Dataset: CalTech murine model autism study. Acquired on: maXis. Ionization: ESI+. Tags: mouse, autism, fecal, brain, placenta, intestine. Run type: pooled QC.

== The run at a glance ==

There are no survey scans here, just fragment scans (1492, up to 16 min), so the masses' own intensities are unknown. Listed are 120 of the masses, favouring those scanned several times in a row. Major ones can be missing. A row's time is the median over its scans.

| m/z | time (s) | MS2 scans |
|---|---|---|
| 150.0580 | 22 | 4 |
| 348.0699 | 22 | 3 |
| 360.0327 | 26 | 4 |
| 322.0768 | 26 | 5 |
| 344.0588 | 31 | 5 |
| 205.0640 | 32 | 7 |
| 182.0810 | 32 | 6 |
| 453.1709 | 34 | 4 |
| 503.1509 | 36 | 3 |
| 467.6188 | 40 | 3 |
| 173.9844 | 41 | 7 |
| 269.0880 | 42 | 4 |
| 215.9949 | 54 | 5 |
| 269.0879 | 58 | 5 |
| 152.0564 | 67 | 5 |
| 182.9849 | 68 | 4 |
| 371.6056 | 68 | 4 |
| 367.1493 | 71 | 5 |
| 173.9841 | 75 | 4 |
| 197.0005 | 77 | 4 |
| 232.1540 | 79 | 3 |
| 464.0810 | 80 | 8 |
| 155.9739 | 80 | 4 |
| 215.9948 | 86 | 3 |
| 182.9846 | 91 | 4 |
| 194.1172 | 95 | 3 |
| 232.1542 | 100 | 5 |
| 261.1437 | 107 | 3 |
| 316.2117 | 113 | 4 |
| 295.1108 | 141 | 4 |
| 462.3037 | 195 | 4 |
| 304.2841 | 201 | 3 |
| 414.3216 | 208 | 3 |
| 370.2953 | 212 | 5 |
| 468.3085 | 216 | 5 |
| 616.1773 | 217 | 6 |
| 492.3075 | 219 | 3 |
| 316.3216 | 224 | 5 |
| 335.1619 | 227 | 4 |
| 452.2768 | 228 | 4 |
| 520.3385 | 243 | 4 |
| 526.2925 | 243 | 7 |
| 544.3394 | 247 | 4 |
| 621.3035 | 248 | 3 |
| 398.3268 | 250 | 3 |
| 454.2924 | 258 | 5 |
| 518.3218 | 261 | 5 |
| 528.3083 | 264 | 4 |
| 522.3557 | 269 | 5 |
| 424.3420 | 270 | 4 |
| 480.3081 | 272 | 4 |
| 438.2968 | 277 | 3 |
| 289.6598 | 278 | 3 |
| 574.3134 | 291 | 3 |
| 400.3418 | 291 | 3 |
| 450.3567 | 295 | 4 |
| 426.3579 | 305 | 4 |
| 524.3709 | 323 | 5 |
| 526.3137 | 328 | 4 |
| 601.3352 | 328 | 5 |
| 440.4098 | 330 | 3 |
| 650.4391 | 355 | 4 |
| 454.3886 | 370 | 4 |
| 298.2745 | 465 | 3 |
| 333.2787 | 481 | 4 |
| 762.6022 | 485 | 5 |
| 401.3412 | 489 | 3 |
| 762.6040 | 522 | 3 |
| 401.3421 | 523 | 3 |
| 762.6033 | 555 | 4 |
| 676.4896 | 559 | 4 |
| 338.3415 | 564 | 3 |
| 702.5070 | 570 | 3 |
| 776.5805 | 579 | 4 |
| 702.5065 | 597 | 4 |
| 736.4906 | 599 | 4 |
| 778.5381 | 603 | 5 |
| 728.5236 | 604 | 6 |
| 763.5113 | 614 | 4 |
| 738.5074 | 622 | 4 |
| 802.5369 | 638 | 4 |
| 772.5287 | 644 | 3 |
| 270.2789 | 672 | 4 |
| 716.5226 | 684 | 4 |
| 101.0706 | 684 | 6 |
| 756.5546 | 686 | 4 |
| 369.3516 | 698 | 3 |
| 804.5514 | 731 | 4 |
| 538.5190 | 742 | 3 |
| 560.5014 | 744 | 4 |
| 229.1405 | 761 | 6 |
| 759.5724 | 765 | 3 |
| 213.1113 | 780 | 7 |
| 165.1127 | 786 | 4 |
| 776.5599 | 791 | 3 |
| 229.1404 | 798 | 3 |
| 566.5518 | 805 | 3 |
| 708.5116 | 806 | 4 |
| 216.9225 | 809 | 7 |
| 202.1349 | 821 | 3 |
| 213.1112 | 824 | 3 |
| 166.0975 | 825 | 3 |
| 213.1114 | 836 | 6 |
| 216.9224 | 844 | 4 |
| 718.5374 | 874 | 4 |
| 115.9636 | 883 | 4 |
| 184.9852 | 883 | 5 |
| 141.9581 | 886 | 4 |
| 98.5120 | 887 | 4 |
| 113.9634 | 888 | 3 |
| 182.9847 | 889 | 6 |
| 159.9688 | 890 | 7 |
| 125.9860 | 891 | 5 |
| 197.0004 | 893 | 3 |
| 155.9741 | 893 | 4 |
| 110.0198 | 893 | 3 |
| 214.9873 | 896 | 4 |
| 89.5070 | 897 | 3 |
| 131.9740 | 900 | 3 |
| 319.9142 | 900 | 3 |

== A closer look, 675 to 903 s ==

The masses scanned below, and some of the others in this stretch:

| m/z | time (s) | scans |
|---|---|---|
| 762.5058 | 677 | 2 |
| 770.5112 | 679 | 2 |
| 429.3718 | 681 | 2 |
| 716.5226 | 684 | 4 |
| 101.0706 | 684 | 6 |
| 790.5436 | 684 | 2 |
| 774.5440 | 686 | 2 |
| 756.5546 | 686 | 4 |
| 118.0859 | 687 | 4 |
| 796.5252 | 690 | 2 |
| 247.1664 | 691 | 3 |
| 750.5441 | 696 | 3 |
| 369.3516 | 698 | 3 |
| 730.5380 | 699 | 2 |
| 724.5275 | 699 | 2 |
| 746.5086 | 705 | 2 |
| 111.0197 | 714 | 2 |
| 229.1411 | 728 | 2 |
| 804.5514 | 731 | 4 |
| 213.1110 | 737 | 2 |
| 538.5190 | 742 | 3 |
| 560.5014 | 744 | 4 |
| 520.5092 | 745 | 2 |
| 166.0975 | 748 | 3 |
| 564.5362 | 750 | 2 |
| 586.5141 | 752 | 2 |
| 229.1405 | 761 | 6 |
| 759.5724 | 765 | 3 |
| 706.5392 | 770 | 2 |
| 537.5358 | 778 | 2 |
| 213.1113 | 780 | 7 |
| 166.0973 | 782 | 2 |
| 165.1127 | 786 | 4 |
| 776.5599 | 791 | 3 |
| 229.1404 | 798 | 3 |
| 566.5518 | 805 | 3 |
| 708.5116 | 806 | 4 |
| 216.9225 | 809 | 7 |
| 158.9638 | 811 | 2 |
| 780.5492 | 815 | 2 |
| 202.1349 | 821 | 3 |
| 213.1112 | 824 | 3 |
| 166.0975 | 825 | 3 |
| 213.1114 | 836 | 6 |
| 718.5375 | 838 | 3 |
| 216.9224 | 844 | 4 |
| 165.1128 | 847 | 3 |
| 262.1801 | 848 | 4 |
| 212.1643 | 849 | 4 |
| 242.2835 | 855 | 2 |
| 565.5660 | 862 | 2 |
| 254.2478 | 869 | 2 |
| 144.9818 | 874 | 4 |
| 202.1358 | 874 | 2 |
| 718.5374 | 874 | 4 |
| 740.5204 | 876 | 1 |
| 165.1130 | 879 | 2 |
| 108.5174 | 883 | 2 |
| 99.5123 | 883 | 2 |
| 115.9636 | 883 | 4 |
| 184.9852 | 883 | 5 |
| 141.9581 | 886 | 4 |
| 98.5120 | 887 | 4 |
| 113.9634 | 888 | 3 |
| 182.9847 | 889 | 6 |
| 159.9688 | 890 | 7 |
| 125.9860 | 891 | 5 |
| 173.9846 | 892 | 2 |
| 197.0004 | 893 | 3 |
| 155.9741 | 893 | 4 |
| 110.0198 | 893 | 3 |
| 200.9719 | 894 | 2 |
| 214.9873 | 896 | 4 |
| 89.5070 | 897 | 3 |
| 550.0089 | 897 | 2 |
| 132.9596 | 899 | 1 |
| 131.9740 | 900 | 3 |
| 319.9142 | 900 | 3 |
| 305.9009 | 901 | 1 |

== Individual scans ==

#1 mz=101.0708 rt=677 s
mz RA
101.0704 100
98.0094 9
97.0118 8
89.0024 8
Composition C4H9N2O+; not identified further. This scan alone may not settle the call.

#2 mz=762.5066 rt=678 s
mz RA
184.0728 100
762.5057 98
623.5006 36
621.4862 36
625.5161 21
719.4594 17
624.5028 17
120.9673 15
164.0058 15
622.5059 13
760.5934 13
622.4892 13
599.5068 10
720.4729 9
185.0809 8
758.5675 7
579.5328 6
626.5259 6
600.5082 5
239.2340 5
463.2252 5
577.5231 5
Best ion formula, uncertain: C41H74NNaO8P+. Estimated probability 0.64.
Assigned peaks:
m/z 762.5057 C41H74NNaO8P+ (precursor)
m/z 719.4594 C39H69NaO8P+ (C2H5N lost)
m/z 625.5161 C39H70NaO4+
m/z 185.0809 C9H13O4+
m/z 120.9673 C2H2O4P+

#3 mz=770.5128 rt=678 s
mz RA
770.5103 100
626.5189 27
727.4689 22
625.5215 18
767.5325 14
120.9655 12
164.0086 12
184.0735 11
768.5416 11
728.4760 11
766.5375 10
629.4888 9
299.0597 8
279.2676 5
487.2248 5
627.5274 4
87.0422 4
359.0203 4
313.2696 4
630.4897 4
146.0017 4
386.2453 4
Best ion formula, uncertain: C45H73NO7P+. This scan alone may not settle the call. Estimated probability 0.74.
Assigned peaks:
m/z 770.5103 C45H73NO7P+ (precursor)
m/z 728.4760 C43H69O7P+•
m/z 727.4689 C43H68O7P+ (C2H5N lost)
m/z 625.5215 C44H67NO+•
m/z 487.2248 C27H36O6P+
m/z 279.2676 C19H35O+
m/z 184.0735 C5H15NO4P+

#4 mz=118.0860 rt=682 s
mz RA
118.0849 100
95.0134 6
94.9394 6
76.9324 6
Composition C5H12NO2+; not identified further.

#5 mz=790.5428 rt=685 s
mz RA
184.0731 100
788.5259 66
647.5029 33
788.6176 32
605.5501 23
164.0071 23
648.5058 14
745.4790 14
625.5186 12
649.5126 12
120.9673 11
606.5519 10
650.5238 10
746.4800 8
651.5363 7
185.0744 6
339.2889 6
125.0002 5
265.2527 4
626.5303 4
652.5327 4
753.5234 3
Best ion formula, uncertain: C45H77NO8P+.
Assigned peaks:
m/z 745.4790 C43H70O8P+ (C2H7N lost)
m/z 651.5363 C43H71O4+
m/z 650.5238 C39H73NO4P+
m/z 605.5501 C39H73O4+
m/z 339.2889 C21H39O3+
m/z 265.2527 C18H33O+
m/z 184.0731 C5H15NO4P+
m/z 125.0002 C2H6O4P+
m/z 120.9673 C2H2O4P+

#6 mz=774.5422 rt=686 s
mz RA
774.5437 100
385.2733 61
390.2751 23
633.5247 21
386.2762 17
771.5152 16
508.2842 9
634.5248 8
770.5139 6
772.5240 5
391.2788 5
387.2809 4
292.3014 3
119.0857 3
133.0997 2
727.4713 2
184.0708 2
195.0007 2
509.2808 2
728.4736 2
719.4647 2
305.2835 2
C45H76NO7P, [M+H]+: PE O-40:8 or an isomer (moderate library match).
Assigned peaks:
m/z 774.5437 C45H77NO7P+ (precursor)
m/z 633.5247 C43H69O3+
m/z 390.2751 C20H41NO4P+
m/z 385.2733 C25H37O3+
m/z 305.2835 C21H37O+
m/z 119.0857 C9H11+

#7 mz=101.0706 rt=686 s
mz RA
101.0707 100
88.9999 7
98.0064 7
Composition C4H9N2O+; not identified further. This scan alone may not settle the call.

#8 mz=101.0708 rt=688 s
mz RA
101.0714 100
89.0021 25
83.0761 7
Best ion formula, uncertain: C4H9N2O+. This scan alone may not settle the call.

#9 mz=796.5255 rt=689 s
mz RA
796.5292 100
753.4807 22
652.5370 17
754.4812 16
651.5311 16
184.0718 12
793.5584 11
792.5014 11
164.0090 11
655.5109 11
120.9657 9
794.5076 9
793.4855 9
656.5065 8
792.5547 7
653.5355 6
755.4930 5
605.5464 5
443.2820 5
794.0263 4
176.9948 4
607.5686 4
Appears at about the same time as scan 6, and the two masses fit one molecule, C45H76NO7P, as [M+H]+ there and [M+Na]+ here. Going by this scan only: Not annotated.

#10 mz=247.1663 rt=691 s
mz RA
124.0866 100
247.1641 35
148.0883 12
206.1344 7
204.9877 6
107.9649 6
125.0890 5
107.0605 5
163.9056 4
Composition C12H19N6+; not identified further. This scan alone may not settle the call. Estimated probability 0.97.
Assigned peaks:
m/z 247.1641 C12H19N6+ (precursor)
m/z 124.0866 C6H10N3+
m/z 107.0605 C6H7N2+

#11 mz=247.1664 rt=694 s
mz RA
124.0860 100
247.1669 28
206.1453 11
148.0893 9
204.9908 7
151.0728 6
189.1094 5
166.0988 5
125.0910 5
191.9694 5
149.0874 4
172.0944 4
Composition C12H19N6+; not identified further. This scan alone may not settle the call. Estimated probability 0.97.
Assigned peaks:
m/z 247.1669 C12H19N6+ (precursor)
m/z 124.0860 C6H10N3+

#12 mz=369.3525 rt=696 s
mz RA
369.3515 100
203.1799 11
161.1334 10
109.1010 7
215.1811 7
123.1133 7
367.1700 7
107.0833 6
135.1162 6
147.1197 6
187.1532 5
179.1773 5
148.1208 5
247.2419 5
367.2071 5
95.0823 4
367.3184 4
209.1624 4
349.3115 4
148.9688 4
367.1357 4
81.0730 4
Best ion formula, uncertain: C27H45+.

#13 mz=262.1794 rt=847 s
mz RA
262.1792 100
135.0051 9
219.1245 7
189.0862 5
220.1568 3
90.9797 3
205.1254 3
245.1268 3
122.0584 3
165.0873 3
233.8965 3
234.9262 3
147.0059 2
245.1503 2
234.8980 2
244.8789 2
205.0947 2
Best ion formula, uncertain: C16H24NO2+. This scan alone may not settle the call.

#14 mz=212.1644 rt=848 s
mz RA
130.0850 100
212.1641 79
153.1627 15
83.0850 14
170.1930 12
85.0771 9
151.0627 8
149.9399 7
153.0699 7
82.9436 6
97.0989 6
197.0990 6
Likely formula C12H21NO2 ([M+H]+, ion C12H22NO2+). This scan alone may not settle the call. Estimated probability 0.81.
Possible structures for C12H21NO2 [M+H]+ (probability):
1-(cyclohexylamino)cyclopentane-1-carboxylic acid, O=C(O)C1(NC2CCCCC2)CCCC1 0.13
cyclohexyl piperidine-2-carboxylate, O=C(OC1CCCCC1)C1CCCCN1 0.04
cyclohexyl piperidine-1-carboxylate, O=C(OC1CCCCC1)N1CCCCC1 0.03
none of these 0.80
Assigned peaks:
m/z 212.1641 C12H22NO2+ (precursor)
m/z 153.1627 C11H21+ (CHNO2 lost)
m/z 130.0850 C6H12NO2+ (C6H10 lost)
m/z 83.0850 C6H11+

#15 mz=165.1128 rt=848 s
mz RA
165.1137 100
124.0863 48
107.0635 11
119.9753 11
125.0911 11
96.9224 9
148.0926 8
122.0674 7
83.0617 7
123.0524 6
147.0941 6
Best ion formula, uncertain: C8H13N4+.

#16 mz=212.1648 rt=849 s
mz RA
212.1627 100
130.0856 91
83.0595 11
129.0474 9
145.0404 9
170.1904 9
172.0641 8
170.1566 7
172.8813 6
Composition C12H22NO2+; not identified further. This scan alone may not settle the call. Estimated probability 0.97.
Possible structures for C12H21NO2 [M+H]+ (probability):
1-cyclohexylpiperidine-2-carboxylic acid, O=C(O)C1CCCCN1C1CCCCC1 0.22
1-(cyclohexylamino)cyclopentane-1-carboxylic acid, O=C(O)C1(NC2CCCCC2)CCCC1 0.18
cyclohexyl piperidine-2-carboxylate, O=C(OC1CCCCC1)C1CCCCN1 0.04
none of these 0.56
Assigned peaks:
m/z 212.1627 C12H22NO2+ (precursor)
m/z 130.0856 C6H12NO2+ (C6H10 lost)

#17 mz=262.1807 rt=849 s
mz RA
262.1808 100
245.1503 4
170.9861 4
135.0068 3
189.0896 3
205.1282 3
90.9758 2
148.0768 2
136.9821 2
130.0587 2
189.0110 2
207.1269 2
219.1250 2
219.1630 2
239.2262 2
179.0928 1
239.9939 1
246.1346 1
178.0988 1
Best ion formula, uncertain: C16H24NO2+. This scan alone may not settle the call.

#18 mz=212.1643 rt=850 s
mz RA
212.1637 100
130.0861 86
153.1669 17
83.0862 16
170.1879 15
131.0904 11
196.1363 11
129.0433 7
Likely formula C12H21NO2 ([M+H]+, ion C12H22NO2+). Estimated probability 0.84.
Possible structures for C12H21NO2 [M+H]+ (probability):
1-(cyclohexylamino)cyclopentane-1-carboxylic acid, O=C(O)C1(NC2CCCCC2)CCCC1 0.14
cyclohexyl piperidine-2-carboxylate, O=C(OC1CCCCC1)C1CCCCN1 0.04
cyclohexyl piperidine-1-carboxylate, O=C(OC1CCCCC1)N1CCCCC1 0.04
none of these 0.78
Assigned peaks:
m/z 212.1637 C12H22NO2+ (precursor)
m/z 130.0861 C6H12NO2+ (C6H10 lost)
m/z 83.0862 C6H11+

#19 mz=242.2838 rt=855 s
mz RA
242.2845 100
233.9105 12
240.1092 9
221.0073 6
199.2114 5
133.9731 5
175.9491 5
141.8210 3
Best ion formula, uncertain: C16H36N+.

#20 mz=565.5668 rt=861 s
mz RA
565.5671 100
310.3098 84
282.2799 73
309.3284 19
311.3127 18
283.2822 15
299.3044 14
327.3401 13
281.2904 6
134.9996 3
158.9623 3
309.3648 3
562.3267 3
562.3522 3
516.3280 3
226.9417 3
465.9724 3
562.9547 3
Likely N-[2-(hexadecanoylamino)ethyl]octadecanamide, CCCCCCCCCCCCCCCCCC(=O)NCCNC(=O)CCCCCCCCCCCCCCC or a close isomer (C36H72N2O2, [M+H]+). This scan alone may not settle the call. Estimated probability 0.74.
Assigned peaks:
m/z 565.5671 C36H73N2O2+ (precursor)
m/z 310.3098 C20H40NO+
m/z 299.3044 C18H39N2O+
m/z 282.2799 C18H36NO+

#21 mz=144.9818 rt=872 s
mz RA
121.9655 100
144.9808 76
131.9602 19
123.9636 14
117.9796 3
Likely inorganic or metal-containing ion. Estimated probability 0.80.

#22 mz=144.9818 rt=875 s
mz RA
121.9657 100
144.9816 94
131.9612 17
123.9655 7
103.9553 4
Likely inorganic or metal-containing ion. Estimated probability 0.80.

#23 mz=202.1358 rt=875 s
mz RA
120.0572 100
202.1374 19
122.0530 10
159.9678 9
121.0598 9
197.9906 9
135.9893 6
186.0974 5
Composition C11H21ClN+; not identified further. This scan alone may not settle the call. Estimated probability 0.95.
Assigned peaks:
m/z 202.1374 C11H21ClN+ (precursor)
m/z 120.0572 C5H11ClN+ (C6H10 lost)

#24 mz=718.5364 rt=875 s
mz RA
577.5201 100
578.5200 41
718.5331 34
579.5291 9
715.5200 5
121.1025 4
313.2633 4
Level 3: PE 34:1 | C39H76NO8P | [M+H]+.
Assigned peaks:
m/z 718.5331 C39H77NO8P+ (precursor)
m/z 577.5201 C37H69O4+

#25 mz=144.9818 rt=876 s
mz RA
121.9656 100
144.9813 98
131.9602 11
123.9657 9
Likely inorganic or metal-containing ion. Estimated probability 0.80.

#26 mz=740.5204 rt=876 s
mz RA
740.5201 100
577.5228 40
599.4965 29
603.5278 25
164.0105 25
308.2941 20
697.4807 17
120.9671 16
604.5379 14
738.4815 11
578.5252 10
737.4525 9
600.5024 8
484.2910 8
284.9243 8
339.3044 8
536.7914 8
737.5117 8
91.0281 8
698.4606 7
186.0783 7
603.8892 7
Comes out with scan 24, and the two masses fit one molecule, C39H76NO8P, as [M+H]+ there and [M+Na]+ here. That would make the ion C39H76NNaO8P+.

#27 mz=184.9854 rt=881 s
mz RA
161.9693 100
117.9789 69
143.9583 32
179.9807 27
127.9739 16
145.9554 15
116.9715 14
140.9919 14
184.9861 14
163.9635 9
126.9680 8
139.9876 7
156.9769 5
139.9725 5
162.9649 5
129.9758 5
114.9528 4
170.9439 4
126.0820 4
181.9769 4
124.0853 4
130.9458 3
Likely inorganic or metal-containing ion. Estimated probability 0.80.

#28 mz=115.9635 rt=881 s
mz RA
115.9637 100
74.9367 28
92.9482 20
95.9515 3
Likely inorganic or metal-containing ion. This scan alone may not settle the call. Estimated probability 0.78.

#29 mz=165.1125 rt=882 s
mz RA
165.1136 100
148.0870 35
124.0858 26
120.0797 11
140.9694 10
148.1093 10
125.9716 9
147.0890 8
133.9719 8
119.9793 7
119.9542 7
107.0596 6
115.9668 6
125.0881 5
Best ion formula, uncertain: C8H13N4+. This scan alone may not settle the call.

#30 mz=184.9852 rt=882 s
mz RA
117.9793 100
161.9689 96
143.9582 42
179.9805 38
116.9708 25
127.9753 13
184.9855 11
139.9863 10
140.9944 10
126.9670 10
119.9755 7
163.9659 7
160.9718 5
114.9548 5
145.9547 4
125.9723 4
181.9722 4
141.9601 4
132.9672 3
Likely inorganic or metal-containing ion. Estimated probability 0.80.

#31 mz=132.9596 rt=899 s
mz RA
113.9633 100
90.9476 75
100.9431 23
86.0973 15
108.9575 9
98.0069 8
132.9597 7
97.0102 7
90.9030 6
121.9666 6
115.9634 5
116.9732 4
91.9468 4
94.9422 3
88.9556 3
Likely inorganic or metal-containing ion. Estimated probability 0.80.

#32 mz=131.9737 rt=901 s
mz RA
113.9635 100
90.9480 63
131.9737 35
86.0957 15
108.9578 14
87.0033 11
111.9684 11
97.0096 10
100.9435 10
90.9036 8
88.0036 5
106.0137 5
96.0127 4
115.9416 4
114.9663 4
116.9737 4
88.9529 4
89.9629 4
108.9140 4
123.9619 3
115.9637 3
Likely inorganic or metal-containing ion. Estimated probability 0.80.

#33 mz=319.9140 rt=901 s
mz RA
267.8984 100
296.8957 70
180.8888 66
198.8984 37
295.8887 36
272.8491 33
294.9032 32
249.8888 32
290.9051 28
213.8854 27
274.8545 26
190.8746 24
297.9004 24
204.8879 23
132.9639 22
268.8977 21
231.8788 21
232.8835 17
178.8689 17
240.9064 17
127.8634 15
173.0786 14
Likely inorganic or metal-containing ion. Estimated probability 0.65.

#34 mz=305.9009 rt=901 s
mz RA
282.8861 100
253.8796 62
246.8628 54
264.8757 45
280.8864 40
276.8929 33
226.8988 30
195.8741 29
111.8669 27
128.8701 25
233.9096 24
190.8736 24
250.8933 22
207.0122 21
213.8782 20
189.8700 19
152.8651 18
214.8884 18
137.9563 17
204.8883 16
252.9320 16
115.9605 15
Likely inorganic or metal-containing ion. Estimated probability 0.65.

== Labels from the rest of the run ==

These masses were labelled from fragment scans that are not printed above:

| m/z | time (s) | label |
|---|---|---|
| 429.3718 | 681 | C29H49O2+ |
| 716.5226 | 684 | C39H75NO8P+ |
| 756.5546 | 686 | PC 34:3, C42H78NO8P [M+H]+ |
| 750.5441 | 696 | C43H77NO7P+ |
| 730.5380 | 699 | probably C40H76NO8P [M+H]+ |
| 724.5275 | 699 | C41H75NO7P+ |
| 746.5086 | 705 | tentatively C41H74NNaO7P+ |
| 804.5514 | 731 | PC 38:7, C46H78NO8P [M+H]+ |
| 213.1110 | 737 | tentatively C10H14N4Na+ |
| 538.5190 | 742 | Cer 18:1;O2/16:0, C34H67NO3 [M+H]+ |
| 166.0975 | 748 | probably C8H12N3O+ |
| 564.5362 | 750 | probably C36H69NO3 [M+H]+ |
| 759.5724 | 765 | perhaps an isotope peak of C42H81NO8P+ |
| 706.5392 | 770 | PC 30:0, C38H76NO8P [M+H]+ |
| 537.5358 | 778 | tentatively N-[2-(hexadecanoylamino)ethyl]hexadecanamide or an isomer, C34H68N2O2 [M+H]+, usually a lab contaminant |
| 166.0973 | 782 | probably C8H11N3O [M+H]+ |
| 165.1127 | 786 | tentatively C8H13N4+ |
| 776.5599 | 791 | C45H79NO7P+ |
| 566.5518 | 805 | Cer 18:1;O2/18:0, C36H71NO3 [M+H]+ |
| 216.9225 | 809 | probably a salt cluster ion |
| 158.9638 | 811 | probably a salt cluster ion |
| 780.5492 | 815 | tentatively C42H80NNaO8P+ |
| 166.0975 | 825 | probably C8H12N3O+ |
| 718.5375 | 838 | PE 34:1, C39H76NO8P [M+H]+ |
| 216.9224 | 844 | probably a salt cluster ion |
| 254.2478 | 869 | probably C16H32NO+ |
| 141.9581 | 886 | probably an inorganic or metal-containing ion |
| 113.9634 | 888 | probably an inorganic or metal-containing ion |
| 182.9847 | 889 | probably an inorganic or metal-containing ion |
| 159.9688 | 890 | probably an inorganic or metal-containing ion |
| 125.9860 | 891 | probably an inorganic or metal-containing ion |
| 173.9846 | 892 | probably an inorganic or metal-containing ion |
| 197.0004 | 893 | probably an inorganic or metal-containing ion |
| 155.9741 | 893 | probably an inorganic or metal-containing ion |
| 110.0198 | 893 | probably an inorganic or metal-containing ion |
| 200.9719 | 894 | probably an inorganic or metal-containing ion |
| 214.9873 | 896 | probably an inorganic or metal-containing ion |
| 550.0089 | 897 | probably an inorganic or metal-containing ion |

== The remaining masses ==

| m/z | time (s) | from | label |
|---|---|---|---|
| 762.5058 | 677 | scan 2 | tentatively C41H74NNaO8P+ |
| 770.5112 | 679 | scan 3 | tentatively C45H73NO7P+ |
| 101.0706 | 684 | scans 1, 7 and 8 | probably C4H9N2O+ |
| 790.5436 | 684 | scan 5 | tentatively C45H77NO8P+ |
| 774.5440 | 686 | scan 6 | tentatively PE O-40:8 or an isomer, C45H76NO7P [M+H]+ |
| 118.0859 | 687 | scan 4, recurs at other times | probably C5H12NO2+ (perhaps background, or a peak's tail) |
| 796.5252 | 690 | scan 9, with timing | probably [M+Na]+ of the molecule that gives 774.5440 (tentatively PE O-40:8 or an isomer) |
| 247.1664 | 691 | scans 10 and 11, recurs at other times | probably C12H19N6+ (perhaps background, or a peak's tail) |
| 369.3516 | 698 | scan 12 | tentatively C27H45+ |
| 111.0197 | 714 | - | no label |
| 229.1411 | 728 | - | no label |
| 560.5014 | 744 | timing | probably [M+Na]+ of the molecule that gives 538.5190 (Cer 18:1;O2/16:0) |
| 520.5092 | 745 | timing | probably [M+H-H2O]+ of the molecule that gives 538.5190 (Cer 18:1;O2/16:0) |
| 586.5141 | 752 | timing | probably [M+Na]+ of the molecule that gives 564.5362 (C36H69NO3) |
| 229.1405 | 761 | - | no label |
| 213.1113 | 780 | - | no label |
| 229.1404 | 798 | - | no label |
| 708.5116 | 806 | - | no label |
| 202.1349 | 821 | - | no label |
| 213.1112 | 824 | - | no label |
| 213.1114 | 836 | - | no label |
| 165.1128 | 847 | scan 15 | tentatively C8H13N4+ |
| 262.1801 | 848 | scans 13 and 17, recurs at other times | tentatively C16H24NO2+ (perhaps background, or a peak's tail) |
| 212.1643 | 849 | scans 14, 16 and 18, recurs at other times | probably C12H21NO2 [M+H]+ (perhaps background, or a peak's tail) |
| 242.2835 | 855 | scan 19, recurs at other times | tentatively C16H36N+ (perhaps background, or a peak's tail) |
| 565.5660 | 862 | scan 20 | likely N-[2-(hexadecanoylamino)ethyl]octadecanamide or an isomer, C36H72N2O2 [M+H]+, usually a lab contaminant |
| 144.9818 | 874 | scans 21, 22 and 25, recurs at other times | probably an inorganic or metal-containing ion (perhaps background, or a peak's tail) |
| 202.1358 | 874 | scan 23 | probably C11H21ClN+ |
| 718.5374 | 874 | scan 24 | PE 34:1, C39H76NO8P [M+H]+ |
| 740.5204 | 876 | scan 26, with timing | probably [M+Na]+ of the molecule that gives 718.5374 (PE 34:1) |
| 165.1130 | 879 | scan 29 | tentatively C8H13N4+ |
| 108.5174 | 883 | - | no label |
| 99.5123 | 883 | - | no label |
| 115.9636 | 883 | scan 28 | probably an inorganic or metal-containing ion |
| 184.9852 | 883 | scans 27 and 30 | probably an inorganic or metal-containing ion |
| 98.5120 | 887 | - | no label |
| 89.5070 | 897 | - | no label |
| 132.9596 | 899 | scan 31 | probably an inorganic or metal-containing ion |
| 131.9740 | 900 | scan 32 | probably an inorganic or metal-containing ion |
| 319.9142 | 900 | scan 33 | probably an inorganic or metal-containing ion |
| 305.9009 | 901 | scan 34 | probably an inorganic or metal-containing ion |

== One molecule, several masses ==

- At 686 s, 2 masses probably come from one molecule, tentatively PE O-40:8 or an isomer (C45H76NO7P): 774.5440 [M+H]+ and 796.5252 [M+Na]+.
- At 742 s, 3 masses probably come from one molecule, Cer 18:1;O2/16:0 (C34H67NO3): 538.5190 [M+H]+, 560.5014 [M+Na]+ and 520.5092 [M+H-H2O]+.
- At 750 s, 2 masses probably come from one molecule, C36H69NO3: 564.5362 [M+H]+ and 586.5141 [M+Na]+.
- At 874 s, 2 masses probably come from one molecule, PE 34:1 (C39H76NO8P): 718.5374 [M+H]+ and 740.5204 [M+Na]+.